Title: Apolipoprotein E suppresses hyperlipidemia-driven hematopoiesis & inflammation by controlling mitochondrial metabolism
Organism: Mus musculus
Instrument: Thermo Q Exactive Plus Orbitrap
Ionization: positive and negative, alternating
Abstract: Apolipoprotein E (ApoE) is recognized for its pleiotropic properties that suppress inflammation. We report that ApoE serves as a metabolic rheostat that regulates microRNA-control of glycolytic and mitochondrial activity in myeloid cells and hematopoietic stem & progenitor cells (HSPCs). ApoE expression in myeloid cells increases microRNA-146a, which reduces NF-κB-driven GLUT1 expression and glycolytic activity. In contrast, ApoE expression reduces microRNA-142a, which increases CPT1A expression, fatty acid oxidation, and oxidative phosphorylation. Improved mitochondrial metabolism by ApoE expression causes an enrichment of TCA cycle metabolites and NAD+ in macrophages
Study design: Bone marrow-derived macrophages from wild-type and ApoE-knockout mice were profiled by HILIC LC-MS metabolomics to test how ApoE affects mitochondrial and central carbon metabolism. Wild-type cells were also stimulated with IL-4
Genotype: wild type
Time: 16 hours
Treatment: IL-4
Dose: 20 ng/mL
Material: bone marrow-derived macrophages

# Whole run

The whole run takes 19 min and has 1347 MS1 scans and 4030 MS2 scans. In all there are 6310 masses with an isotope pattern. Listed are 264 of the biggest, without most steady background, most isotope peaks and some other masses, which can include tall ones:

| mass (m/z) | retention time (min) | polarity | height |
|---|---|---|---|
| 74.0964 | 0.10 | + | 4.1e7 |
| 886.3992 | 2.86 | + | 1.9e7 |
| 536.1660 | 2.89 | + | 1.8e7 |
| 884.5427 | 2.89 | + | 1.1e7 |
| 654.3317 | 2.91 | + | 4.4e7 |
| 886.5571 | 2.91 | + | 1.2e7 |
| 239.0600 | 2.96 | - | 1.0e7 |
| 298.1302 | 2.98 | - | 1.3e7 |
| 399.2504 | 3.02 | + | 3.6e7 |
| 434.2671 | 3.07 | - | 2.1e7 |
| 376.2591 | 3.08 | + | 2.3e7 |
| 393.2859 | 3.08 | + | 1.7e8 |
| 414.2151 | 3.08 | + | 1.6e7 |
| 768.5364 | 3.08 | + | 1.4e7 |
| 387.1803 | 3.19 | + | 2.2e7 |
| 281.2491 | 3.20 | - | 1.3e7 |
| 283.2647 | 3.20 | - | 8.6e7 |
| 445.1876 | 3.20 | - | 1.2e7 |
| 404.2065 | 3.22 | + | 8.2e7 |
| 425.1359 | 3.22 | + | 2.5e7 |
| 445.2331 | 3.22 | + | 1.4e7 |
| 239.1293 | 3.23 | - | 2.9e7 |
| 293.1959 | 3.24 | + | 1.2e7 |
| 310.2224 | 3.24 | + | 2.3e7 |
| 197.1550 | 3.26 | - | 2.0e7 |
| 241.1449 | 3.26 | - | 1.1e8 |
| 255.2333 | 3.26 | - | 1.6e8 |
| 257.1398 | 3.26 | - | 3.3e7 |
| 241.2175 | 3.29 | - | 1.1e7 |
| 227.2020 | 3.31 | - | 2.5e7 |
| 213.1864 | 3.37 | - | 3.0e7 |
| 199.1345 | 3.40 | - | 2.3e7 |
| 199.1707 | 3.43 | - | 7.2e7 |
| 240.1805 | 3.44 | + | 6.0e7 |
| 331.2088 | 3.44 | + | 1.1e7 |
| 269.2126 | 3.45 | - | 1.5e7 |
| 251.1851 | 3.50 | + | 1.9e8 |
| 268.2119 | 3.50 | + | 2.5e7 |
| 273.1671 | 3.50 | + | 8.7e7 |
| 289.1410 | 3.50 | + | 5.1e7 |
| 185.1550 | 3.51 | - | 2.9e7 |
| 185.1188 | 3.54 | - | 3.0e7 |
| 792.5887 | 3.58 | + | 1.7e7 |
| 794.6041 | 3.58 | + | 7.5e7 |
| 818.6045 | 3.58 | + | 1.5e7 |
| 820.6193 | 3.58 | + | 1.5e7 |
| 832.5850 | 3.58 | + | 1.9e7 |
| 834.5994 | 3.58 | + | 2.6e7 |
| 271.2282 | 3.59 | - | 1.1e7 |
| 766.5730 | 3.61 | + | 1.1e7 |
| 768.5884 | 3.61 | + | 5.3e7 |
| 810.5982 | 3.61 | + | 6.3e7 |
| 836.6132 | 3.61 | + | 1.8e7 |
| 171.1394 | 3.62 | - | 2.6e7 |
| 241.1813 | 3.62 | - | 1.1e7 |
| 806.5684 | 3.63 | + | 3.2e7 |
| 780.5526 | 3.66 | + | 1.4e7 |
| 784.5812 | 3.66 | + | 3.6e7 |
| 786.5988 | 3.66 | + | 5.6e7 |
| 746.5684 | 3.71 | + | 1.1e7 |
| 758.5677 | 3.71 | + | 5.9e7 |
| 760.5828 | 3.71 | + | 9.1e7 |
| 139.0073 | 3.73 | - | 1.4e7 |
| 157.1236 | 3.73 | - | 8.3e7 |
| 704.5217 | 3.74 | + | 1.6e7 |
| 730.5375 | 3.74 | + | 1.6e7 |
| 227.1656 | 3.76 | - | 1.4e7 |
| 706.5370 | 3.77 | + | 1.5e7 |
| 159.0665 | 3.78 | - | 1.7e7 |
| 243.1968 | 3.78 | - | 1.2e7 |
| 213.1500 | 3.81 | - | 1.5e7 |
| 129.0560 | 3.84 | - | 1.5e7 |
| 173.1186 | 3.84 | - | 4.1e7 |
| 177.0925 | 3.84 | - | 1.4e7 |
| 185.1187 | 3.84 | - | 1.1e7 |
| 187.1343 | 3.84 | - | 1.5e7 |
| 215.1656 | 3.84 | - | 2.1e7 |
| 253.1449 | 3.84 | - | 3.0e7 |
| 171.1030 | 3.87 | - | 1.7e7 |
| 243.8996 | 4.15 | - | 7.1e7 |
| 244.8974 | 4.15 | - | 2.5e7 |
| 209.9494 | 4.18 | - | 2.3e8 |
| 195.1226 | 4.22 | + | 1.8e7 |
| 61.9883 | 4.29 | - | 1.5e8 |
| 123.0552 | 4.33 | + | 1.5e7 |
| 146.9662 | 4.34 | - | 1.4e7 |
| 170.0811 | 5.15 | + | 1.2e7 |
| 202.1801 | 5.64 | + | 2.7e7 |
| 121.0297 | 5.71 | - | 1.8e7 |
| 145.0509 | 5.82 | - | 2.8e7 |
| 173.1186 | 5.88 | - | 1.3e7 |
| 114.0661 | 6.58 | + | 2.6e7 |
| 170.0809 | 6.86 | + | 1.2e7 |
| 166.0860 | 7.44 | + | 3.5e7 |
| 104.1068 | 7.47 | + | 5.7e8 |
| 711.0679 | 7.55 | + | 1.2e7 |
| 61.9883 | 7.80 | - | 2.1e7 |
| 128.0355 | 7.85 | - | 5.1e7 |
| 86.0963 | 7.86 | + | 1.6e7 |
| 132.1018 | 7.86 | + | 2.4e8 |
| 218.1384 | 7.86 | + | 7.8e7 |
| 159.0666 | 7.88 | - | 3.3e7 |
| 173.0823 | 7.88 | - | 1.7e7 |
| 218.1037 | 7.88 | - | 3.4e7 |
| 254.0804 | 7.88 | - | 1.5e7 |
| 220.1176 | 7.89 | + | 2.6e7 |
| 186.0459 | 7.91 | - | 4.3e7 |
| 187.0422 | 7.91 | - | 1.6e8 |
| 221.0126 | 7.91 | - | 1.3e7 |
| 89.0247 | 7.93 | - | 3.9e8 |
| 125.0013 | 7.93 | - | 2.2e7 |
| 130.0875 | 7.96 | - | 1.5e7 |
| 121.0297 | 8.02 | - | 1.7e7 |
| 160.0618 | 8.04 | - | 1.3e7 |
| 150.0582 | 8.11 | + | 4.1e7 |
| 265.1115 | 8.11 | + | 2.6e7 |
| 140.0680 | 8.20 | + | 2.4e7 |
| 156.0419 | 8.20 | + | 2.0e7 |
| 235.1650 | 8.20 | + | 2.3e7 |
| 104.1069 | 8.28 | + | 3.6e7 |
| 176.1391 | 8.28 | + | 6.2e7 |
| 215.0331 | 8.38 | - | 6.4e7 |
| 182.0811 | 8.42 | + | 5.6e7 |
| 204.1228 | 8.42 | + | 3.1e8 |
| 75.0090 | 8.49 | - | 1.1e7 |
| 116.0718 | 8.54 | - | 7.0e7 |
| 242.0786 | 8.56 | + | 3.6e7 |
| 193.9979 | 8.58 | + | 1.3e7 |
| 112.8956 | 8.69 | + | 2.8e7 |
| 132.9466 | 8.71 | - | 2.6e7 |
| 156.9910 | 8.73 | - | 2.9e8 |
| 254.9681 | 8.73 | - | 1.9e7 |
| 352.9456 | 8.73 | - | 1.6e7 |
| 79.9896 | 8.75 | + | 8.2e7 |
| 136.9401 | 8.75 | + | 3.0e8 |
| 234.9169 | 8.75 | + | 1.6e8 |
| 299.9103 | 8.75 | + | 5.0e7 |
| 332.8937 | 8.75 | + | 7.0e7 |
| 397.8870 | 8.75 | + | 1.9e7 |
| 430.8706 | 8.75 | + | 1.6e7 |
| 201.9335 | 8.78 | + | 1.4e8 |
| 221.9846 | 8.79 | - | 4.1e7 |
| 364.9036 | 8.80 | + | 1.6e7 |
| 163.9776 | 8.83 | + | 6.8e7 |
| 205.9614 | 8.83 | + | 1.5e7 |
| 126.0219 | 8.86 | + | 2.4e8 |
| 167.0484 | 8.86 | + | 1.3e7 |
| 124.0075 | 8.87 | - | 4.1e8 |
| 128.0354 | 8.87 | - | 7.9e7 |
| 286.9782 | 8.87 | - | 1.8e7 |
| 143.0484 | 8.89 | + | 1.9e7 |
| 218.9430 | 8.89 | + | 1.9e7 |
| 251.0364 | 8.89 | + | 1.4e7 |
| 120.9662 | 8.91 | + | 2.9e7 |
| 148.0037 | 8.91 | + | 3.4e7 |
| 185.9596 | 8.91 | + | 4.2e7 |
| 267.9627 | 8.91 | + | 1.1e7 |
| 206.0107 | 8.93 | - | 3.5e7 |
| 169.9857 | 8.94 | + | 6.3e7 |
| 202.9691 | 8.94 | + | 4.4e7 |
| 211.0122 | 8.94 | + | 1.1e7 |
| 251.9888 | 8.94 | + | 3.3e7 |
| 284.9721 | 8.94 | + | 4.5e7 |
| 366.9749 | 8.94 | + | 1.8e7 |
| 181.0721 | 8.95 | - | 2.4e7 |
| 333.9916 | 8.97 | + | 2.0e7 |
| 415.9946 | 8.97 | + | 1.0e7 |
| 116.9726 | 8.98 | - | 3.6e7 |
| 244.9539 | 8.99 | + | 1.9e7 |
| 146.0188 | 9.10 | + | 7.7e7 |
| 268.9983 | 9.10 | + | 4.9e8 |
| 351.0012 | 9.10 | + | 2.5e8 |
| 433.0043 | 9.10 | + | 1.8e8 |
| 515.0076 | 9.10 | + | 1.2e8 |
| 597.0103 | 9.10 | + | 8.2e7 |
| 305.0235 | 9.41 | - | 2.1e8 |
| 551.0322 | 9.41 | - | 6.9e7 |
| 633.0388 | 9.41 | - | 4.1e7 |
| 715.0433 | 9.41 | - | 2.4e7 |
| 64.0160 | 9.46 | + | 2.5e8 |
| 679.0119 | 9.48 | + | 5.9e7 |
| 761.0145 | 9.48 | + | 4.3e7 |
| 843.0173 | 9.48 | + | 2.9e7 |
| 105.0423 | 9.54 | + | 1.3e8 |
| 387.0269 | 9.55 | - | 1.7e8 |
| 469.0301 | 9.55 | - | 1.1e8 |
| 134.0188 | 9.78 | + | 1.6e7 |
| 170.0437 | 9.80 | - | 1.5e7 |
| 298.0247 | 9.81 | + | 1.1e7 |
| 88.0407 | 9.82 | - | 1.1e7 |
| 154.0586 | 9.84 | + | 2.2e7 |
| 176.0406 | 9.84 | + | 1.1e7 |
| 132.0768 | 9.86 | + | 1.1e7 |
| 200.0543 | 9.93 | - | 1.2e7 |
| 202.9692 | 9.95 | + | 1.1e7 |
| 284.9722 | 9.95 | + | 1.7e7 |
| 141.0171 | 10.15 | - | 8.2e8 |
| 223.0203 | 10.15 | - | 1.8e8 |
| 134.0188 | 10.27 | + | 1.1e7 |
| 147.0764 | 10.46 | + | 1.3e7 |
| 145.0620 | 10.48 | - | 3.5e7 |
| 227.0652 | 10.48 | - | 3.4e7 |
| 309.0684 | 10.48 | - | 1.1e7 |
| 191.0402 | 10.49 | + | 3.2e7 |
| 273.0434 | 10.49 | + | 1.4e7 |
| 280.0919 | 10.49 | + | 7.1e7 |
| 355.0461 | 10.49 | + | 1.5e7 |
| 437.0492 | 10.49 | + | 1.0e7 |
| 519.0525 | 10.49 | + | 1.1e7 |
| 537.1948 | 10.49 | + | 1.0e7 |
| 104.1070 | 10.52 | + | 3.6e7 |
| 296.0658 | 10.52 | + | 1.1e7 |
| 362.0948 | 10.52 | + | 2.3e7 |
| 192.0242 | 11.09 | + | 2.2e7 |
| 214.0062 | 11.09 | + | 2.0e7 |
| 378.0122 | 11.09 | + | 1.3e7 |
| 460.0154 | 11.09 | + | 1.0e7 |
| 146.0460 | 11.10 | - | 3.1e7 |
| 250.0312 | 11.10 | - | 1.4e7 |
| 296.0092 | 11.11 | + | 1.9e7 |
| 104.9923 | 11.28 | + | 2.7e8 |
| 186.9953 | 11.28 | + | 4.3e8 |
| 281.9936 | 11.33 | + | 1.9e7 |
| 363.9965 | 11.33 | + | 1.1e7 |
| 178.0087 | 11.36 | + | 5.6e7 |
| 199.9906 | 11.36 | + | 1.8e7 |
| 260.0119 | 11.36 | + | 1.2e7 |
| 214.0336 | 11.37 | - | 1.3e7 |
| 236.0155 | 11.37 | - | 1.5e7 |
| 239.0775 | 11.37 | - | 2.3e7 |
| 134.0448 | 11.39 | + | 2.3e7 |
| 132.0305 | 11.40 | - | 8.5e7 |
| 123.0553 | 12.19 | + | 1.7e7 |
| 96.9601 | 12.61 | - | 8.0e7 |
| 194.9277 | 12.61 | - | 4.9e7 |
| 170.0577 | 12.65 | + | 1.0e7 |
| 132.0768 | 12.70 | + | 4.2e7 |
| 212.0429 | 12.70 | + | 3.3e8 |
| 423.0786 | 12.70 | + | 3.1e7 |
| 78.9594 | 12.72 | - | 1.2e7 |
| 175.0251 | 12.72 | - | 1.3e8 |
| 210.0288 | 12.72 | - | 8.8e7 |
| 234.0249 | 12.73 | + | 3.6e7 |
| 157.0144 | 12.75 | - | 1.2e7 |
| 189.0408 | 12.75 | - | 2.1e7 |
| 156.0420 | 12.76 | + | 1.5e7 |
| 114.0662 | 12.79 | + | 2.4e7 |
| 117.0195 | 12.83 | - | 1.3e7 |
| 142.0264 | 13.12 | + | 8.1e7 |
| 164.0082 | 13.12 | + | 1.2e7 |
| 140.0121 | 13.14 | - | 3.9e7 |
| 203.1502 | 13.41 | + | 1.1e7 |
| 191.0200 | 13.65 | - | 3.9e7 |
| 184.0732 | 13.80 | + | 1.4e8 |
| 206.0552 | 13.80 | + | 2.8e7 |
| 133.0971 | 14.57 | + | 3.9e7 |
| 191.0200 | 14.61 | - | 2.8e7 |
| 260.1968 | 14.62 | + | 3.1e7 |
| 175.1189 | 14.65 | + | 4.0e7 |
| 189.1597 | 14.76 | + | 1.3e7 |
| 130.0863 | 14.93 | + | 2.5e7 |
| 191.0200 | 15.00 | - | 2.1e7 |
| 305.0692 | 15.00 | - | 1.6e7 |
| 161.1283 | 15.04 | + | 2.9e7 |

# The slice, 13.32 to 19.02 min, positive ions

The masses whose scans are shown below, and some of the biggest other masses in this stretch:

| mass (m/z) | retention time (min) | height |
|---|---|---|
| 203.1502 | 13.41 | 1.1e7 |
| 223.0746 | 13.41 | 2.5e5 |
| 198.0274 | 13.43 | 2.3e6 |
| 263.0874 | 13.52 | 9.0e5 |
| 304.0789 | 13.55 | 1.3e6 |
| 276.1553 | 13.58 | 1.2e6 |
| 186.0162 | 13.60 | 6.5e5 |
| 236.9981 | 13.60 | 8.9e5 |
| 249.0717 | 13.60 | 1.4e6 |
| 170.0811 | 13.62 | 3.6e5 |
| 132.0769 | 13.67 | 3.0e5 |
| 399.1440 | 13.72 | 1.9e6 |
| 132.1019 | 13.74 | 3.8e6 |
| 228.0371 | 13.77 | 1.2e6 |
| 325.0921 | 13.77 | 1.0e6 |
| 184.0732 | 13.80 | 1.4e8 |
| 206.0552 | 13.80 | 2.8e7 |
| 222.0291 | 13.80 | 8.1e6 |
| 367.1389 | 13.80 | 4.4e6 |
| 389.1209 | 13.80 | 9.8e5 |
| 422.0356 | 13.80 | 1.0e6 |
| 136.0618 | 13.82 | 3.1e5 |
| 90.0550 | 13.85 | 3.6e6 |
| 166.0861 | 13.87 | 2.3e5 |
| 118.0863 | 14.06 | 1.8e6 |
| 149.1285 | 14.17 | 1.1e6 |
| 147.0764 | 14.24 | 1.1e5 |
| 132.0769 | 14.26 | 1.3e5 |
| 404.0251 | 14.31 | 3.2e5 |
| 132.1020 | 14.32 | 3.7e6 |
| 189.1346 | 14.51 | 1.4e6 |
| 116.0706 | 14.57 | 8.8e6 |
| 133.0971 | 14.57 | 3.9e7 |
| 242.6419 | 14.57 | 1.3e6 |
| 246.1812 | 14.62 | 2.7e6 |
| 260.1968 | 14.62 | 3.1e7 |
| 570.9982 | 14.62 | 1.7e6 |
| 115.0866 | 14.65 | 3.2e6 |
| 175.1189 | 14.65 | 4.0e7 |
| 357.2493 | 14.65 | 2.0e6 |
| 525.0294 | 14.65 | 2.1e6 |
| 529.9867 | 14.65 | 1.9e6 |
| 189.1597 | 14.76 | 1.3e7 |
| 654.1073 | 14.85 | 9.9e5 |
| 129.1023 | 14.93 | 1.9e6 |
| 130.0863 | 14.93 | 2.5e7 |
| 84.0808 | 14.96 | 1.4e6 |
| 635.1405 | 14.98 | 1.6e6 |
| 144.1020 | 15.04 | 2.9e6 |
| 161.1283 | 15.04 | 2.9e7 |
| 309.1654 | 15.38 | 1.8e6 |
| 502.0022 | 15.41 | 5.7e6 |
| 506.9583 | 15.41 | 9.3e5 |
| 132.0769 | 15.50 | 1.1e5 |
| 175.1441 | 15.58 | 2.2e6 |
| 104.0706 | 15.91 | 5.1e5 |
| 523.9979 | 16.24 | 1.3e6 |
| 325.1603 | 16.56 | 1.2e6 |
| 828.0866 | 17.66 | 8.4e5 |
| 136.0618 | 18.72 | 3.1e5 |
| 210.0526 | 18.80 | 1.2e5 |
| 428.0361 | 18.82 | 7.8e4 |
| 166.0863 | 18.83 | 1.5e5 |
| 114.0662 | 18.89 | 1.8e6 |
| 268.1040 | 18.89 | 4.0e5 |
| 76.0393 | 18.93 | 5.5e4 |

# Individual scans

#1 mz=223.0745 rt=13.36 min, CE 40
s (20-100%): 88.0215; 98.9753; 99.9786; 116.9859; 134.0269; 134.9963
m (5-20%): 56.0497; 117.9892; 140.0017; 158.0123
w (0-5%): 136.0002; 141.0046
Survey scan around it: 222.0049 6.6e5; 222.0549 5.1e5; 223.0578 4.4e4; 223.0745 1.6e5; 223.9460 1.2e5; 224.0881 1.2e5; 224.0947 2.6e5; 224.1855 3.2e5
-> Likely Cystathionine, NC(CCSCC(N)C(=O)O)C(=O)O (C7H14N2O4S, [M+H]+). Confidence 0.86. Class: Carboxylic acids and derivatives.
Possible structures for C7H14N2O4S [M+H]+ (probability):
Cystathionine, NC(CCSCC(N)C(=O)O)C(=O)O: 0.86
NC(C=O)CSC(O)CC(N)C(=O)O: 0.03
other: 0.11
Peak formulas, by exact mass:
140.0017: C2H6NO4S+ loss of C5H9N
134.0269: C4H8NO2S+ loss of C3H7NO2
98.9753: H3O4S+
88.0215: C3H6NS+
56.0497: C3H6N+

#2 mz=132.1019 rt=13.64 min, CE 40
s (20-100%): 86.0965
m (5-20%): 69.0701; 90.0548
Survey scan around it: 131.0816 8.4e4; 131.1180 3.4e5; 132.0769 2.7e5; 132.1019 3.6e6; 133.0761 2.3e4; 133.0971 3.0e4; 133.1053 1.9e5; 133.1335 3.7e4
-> Tentatively Leucine, CC(C)CC(N)C(=O)O or a related isomer (C6H13NO2, [M+H]+). Confidence 0.55. Class: Carboxylic acids and derivatives.
Possible structures for C6H13NO2 [M+H]+ (probability):
Leucine, CC(C)CC(N)C(=O)O: 0.31
Isoleucine, CCC(C)C(N)C(=O)O: 0.10
other: 0.59
Peak formulas, by exact mass:
90.0548: C3H8NO2+ loss of C3H6
86.0965: C5H12N+ loss of CH2O2
69.0701: C5H9+ loss of CH5NO2

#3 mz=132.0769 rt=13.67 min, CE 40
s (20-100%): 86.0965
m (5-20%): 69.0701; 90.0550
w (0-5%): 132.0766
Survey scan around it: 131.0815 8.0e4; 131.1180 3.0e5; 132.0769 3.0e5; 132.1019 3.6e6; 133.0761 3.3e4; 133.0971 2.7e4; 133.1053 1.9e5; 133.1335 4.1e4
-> The ion is C4H10N3O2+. Much of the strong signal is not assigned to this ion. The spectrum may be mixed.

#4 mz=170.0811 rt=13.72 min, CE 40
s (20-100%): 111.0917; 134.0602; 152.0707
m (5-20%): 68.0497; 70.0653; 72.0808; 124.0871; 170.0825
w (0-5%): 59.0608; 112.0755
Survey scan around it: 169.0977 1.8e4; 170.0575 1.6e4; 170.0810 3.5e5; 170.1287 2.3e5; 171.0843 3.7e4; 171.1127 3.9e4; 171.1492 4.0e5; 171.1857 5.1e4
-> [M+H]+ of C8H11NO3; probably pyridoxine, Cc1ncc(CO)c(CO)c1O or a near isomer. Confidence 0.82. Class: Pyridines and derivatives.
Possible structures for C8H11NO3 [M+H]+ (probability):
pyridoxine, Cc1ncc(CO)c(CO)c1O: 0.49
other: 0.51
Peak formulas, by exact mass:
170.0825: C8H12NO3+ (precursor)
152.0707: C8H10NO2+ loss of H2O
134.0602: C8H8NO+ loss of 2 H2O
112.0755: C6H10NO+ loss of C2H2O2
72.0808: C4H10N+ loss of C4H2O3
70.0653: C4H8N+
68.0497: C4H6N+

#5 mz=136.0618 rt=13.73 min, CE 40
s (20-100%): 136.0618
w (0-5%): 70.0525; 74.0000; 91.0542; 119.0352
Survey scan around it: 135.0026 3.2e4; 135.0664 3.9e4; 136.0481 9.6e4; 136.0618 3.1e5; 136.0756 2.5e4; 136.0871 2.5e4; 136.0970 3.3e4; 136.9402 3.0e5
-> The ion is C5H6N5+. Possibly formed in the source.

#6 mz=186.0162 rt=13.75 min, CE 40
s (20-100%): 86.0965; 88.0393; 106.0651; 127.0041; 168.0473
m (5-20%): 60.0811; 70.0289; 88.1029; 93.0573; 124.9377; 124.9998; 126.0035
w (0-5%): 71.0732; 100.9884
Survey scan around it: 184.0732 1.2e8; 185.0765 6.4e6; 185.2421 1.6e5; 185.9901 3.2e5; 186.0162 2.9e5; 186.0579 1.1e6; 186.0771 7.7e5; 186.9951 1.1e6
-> The ion is C5H9KNO4+. This ion alone may not settle the call. The spectrum may be mixed.

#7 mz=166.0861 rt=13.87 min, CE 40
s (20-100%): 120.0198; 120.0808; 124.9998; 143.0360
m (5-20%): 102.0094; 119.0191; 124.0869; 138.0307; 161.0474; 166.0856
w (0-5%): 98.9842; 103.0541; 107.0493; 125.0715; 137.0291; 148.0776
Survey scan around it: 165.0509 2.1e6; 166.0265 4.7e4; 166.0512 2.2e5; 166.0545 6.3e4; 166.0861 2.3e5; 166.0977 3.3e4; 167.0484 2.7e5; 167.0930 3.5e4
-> The ion is C9H12NO2+. Confidence 0.99. The spectrum may be mixed.
Possible structures (probability):
Cinnamic acid, O=C(O)C=Cc1ccccc1 as [M+NH4]+: 0.23
Phenylalanine, NC(Cc1ccccc1)C(=O)O as [M+H]+: 0.04
other: 0.73
Peak formulas, by exact mass:
166.0856: C9H12NO2+ (precursor)
120.0808: C8H10N+ loss of CH2O2
120.0198: C7H4O2+•
103.0541: C8H7+ loss of CH5NO2

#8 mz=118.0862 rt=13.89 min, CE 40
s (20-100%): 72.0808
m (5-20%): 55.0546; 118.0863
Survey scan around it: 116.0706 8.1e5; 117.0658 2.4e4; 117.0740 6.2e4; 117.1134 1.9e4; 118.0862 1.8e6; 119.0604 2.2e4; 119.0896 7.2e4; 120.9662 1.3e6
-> The ion is C5H12NO2+. Confidence 1.00. Class: Carboxylic acids and derivatives.
Peak formulas, by exact mass:
118.0863: C5H12NO2+ (precursor)
72.0808: C4H10N+ loss of CH2O2
55.0546: C4H7+ loss of CH5NO2

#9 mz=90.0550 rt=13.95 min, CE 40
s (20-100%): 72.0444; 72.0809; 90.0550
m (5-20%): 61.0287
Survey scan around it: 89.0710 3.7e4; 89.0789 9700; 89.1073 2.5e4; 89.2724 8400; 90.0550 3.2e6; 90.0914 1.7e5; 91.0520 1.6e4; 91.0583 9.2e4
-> The ion is C3H8NO2+.

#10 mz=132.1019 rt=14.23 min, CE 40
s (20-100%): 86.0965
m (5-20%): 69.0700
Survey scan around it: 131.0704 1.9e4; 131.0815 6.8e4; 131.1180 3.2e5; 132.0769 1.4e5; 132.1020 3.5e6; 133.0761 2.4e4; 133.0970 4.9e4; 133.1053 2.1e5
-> Tentatively Leucine, CC(C)CC(N)C(=O)O or a related isomer (C6H13NO2, [M+H]+). Confidence 0.55. Class: Carboxylic acids and derivatives.
Possible structures for C6H13NO2 [M+H]+ (probability):
Leucine, CC(C)CC(N)C(=O)O: 0.31
Isoleucine, CCC(C)C(N)C(=O)O: 0.10
other: 0.59
Peak formulas, by exact mass:
86.0965: C5H12N+ loss of CH2O2
69.0700: C5H9+ loss of CH5NO2

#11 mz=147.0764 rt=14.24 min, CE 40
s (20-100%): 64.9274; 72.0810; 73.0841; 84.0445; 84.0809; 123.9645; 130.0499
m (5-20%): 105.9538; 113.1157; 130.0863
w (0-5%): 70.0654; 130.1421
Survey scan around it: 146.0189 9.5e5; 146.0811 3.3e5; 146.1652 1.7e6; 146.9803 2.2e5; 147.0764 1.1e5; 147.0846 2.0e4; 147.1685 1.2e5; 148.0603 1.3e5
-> The ion is C5H11N2O3+. The spectrum may be mixed.

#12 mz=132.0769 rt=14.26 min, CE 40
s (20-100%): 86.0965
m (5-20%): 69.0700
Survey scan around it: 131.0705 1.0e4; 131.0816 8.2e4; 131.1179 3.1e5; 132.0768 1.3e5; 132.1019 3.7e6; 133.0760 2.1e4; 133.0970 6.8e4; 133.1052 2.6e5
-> The ion is C4H10N3O2+. Much of the strong signal is not assigned to this ion. The spectrum may be mixed.

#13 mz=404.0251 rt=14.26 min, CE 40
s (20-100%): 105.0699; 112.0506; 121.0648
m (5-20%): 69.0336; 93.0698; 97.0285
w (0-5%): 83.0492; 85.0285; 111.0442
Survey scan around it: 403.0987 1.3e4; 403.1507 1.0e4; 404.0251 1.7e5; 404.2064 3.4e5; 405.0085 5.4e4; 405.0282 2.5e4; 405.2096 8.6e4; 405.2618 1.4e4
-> Likely Cytidine 5'-diphosphate, N=c1ccn(C2OC(COP(=O)(O)OP(=O)(O)O)C(O)C2O)c(O)n1 (C9H15N3O11P2, [M+H]+). Confidence 0.72. Class: Pyrimidine nucleotides. The spectrum may be mixed.
Possible structures for C9H15N3O11P2 [M+H]+ (probability):
Cytidine 5'-diphosphate, N=c1ccn(C2OC(COP(=O)(O)OP(=O)(O)O)C(O)C2O)c(O)n1: 0.72
O=c1nccc(NC2OC(COP(=O)(O)OP(=O)(O)O)C(O)C2O)[nH]1: 0.05
Nc1ccn(C2OC(C(O)P(=O)(O)O)C(O)(P(=O)(O)O)C2O)c(=O)n1: 0.05
Nc1ccn(C2(P(=O)(O)O)OC(CO)C(O)C2(O)P(=O)(O)O)c(=O)n1: 0.05
Nc1ccn(C2OC(CO)C(O)(P(=O)(O)O)C2(O)P(=O)(O)O)c(=O)n1: 0.03
other: 0.10
Peak formulas, by exact mass:
121.0648: C8H9O+
112.0506: C4H6N3O+
111.0442: C6H7O2+
105.0699: C8H9+
97.0285: C5H5O2+
93.0698: C7H9+
85.0285: C4H5O2+
69.0336: C4H5O+

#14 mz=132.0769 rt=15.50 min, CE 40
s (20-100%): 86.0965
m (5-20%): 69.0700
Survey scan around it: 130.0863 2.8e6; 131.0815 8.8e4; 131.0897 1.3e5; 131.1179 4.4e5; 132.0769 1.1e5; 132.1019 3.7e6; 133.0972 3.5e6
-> The ion is C4H10N3O2+. Much of the strong signal is not assigned to this ion. The spectrum may be mixed.

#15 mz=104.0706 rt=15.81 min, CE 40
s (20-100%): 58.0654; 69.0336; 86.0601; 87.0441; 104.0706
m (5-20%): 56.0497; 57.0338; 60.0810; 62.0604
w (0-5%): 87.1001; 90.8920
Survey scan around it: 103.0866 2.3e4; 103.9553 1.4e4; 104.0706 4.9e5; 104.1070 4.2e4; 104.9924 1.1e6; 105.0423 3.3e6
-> Likely gamma-Aminobutyric acid, NCCCC(=O)O (C4H9NO2, [M+H]+). Confidence 0.71.
Possible structures for C4H9NO2 [M+H]+ (probability):
gamma-Aminobutyric acid, NCCCC(=O)O: 0.71
other: 0.29
Peak formulas, by exact mass:
104.0706: C4H10NO2+ (precursor)
87.0441: C4H7O2+ loss of NH3
86.0601: C4H8NO+ loss of H2O
69.0336: C4H5O+ loss of H2O + NH3
62.0604: C2H8NO+ loss of C2H2O
60.0810: C3H10N+ loss of CO2
58.0654: C3H8N+ loss of CH2O2
57.0338: C3H5O+ loss of CH5NO
56.0497: C3H6N+ loss of CH4O2

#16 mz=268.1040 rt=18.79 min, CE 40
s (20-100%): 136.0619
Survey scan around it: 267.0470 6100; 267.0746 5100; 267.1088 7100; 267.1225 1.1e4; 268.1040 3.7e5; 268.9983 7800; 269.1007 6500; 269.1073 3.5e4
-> The ion is C10H14N5O4+. This scan alone may not settle the call. Confidence 0.98.
Possible structures for C10H13N5O4 [M+H]+ (probability):
Adenosine, Nc1ncnc2c1ncn2C1OC(CO)C(O)C1O: 0.25
2-(hydroxymethyl)-5-(2-imino-1H-purin-9-yl)oxolane-3,4-diol, N=c1nc2c(c[nH]1)ncn2C1OC(CO)C(O)C1O: 0.05
other: 0.70
Peak formulas, by exact mass:
136.0619: C5H6N5+

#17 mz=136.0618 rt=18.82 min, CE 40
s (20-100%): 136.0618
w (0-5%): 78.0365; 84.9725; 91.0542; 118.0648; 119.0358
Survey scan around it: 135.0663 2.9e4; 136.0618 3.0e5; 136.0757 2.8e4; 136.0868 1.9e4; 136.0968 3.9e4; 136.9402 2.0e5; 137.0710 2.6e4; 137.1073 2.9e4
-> Best ion formula, uncertain: C5H6N5+. Possibly formed in the source.

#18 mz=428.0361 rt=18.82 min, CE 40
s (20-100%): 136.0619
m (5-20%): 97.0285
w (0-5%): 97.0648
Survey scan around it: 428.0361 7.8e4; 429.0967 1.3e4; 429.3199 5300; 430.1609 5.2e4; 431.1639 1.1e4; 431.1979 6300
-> Likely Adenosine 5'-diphosphate, Nc1ncnc2c1ncn2C1OC(COP(=O)(O)OP(=O)(O)O)C(O)C1O (C10H15N5O10P2, [M+H]+). Confidence 0.76. Class: Purine nucleotides.
Possible structures for C10H15N5O10P2 [M+H]+ (probability):
Adenosine 5'-diphosphate, Nc1ncnc2c1ncn2C1OC(COP(=O)(O)OP(=O)(O)O)C(O)C1O: 0.76
Adenosine 3',5'-diphosphate, Nc1ncnc2c1ncn2C1OC(COP(=O)(O)O)C(OP(=O)(O)O)C1O: 0.05
other: 0.19
Peak formulas, by exact mass:
136.0619: C5H6N5+ protonated adenine
97.0285: C5H5O2+

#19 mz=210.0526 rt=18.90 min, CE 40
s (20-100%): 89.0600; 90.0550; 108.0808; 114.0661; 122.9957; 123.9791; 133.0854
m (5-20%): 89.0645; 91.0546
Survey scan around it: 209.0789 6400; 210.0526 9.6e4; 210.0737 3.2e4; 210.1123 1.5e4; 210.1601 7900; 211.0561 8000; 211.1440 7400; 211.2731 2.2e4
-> Low-mass fragments fit 114.0661 C4H8N3O+, 91.0546 C7H7+, 90.0550 C3H8NO2+, 89.0600 C4H9O2+. Possible markers: 91.0546 (benzyl or tropylium), 89.0600 (polyethylene glycol unit). Candidate ion formulas, none certain: C7H13ClNO4+ 0.14. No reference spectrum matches.

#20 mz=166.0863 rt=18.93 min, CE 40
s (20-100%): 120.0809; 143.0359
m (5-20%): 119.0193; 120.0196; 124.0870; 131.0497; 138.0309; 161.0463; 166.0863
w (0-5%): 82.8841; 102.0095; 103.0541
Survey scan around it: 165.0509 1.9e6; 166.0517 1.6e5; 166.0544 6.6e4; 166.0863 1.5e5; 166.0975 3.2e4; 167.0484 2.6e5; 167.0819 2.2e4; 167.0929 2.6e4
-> Tentatively Phenylalanine, NC(Cc1ccccc1)C(=O)O (C9H11NO2, [M+H]+). Confidence 0.58. The spectrum may be mixed.
Possible structures for C9H11NO2 [M+H]+ (probability):
Phenylalanine, NC(Cc1ccccc1)C(=O)O: 0.58
other: 0.42
Peak formulas, by exact mass:
166.0863: C9H12NO2+ (precursor)
131.0497: C9H7O+ loss of H2O + NH3
120.0809: C8H10N+ loss of CH2O2

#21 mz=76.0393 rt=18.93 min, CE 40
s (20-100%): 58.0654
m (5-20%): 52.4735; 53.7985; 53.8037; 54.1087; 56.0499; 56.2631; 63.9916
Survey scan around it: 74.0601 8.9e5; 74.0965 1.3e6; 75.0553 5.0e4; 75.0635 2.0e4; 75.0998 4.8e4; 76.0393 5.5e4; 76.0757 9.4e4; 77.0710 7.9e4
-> The ion is C2H6NO2+. Much of the strong signal is not assigned to this ion. The spectrum may be mixed.

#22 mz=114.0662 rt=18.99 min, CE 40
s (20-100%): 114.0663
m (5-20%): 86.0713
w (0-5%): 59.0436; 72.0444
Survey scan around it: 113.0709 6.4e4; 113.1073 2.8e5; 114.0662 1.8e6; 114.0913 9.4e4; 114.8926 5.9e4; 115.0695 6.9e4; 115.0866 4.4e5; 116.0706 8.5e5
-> Ion C4H8N3O+, likely [M+H]+ of C4H7N3O; structure open. Confidence 0.77.
Possible structures for C4H7N3O [M+H]+ (probability):
Creatinine, CN1CC(=O)NC1=N: 0.27
3-amino-5-methyl-1H-imidazol-2-one, Cc1cn(N)c(=O)[nH]1: 0.03
other: 0.70
Peak formulas, by exact mass:
114.0663: C4H8N3O+ (precursor)
86.0713: C3H8N3+ loss of CO
72.0444: C3H6NO+ loss of CH2N2

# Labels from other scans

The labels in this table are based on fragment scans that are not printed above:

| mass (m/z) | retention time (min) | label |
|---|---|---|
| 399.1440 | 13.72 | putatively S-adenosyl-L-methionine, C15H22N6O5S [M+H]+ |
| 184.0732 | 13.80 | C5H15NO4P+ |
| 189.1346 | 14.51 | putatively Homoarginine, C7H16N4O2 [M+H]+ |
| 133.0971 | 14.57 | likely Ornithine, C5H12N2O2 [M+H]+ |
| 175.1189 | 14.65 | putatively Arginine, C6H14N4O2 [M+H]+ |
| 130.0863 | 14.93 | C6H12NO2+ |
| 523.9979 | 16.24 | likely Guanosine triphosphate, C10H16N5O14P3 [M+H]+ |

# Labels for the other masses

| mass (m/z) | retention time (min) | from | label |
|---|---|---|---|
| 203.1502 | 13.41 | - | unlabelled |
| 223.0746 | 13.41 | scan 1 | likely Cystathionine, C7H14N2O4S [M+H]+ |
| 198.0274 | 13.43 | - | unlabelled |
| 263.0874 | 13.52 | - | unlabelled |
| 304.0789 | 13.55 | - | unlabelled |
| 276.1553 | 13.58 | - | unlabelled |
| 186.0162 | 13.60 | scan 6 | probably C5H9KNO4+ (the spectrum may be mixed) |
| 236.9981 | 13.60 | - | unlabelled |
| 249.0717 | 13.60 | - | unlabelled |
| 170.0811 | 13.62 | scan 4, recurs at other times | likely pyridoxine or an isomer, C8H11NO3 [M+H]+ (perhaps background, or a peak's tail) |
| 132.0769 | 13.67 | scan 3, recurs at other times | probably C4H10N3O2+ (the spectrum may be mixed) (perhaps background, or a peak's tail) |
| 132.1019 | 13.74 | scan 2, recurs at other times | tentatively Leucine or an isomer, C6H13NO2 [M+H]+ (perhaps background, or a peak's tail) |
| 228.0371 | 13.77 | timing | probably [M+2Na-H]+ of the molecule that gives 184.0732 (C5H14NO4P) |
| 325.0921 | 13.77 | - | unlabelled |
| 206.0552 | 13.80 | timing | probably [M+Na]+ of the molecule that gives 184.0732 (C5H14NO4P) |
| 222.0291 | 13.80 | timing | probably [M+K]+ of the molecule that gives 184.0732 (C5H14NO4P) |
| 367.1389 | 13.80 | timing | probably [2M+H]+ of the molecule that gives 184.0732 (C5H14NO4P) |
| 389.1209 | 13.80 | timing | probably [2M+Na]+ of the molecule that gives 184.0732 (C5H14NO4P) |
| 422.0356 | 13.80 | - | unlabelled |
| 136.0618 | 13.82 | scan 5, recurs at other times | probably C5H6N5+ (perhaps background, or a peak's tail) |
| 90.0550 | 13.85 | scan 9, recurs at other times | probably C3H8NO2+ (perhaps background, or a peak's tail) |
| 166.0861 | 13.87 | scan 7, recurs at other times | C9H12NO2+ (the spectrum may be mixed) (perhaps background, or a peak's tail) |
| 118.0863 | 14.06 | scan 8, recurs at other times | C5H12NO2+ (perhaps background, or a peak's tail) |
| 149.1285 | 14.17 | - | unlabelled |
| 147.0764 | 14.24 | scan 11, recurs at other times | probably C5H11N2O3+ (the spectrum may be mixed) (perhaps background, or a peak's tail) |
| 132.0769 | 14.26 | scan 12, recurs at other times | probably C4H10N3O2+ (the spectrum may be mixed) (perhaps background, or a peak's tail) |
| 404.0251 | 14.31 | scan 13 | likely Cytidine 5'-diphosphate, C9H15N3O11P2 [M+H]+ (the spectrum may be mixed) |
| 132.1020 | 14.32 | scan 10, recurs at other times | tentatively Leucine or an isomer, C6H13NO2 [M+H]+ (perhaps background, or a peak's tail) |
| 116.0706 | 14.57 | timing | probably [M+H-NH3]+ of the molecule that gives 133.0971 (likely Ornithine) |
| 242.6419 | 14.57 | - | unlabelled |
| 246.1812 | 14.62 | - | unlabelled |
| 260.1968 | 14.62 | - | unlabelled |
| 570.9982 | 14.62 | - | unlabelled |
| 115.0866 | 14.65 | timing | probably [M+H-H2O]+ of the molecule that gives 133.0971 (likely Ornithine) |
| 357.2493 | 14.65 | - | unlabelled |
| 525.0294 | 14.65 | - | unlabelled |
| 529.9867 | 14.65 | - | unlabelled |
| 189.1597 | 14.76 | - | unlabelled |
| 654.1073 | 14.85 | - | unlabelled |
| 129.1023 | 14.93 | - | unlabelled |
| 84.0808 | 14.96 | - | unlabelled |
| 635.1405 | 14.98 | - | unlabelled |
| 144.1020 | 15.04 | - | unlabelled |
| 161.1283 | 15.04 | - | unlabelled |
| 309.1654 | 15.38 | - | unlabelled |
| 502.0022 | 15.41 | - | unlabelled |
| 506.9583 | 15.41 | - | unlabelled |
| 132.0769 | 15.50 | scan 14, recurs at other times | probably C4H10N3O2+ (the spectrum may be mixed) (perhaps background, or a peak's tail) |
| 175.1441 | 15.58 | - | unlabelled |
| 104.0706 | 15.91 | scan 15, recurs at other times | likely gamma-Aminobutyric acid, C4H9NO2 [M+H]+ (perhaps background, or a peak's tail) |
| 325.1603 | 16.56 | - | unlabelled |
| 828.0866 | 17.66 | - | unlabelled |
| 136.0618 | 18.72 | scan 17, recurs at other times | tentatively C5H6N5+ (perhaps background, or a peak's tail) |
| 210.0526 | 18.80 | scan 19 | unlabelled |
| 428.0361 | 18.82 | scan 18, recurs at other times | likely Adenosine 5'-diphosphate, C10H15N5O10P2 [M+H]+ (perhaps background, or a peak's tail) |
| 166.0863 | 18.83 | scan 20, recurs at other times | tentatively Phenylalanine, C9H11NO2 [M+H]+ (the spectrum may be mixed) (perhaps background, or a peak's tail) |
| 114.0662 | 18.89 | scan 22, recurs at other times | probably C4H7N3O [M+H]+ (perhaps background, or a peak's tail) |
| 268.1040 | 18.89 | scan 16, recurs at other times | probably C10H14N5O4+ (perhaps background, or a peak's tail) |
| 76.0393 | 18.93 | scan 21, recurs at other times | probably C2H6NO2+ (the spectrum may be mixed) (perhaps background, or a peak's tail) |

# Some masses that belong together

- At 13.80 min, 6 masses probably come from one molecule, C5H14NO4P: 184.0732 [M+H]+, 206.0552 [M+Na]+, 222.0291 [M+K]+, 228.0371 [M+2Na-H]+, 367.1389 [2M+H]+ and 389.1209 [2M+Na]+.
- At 14.57 min, 3 masses probably come from one molecule, likely Ornithine (C5H12N2O2): 133.0971 [M+H]+, 115.0866 [M+H-H2O]+ and 116.0706 [M+H-NH3]+.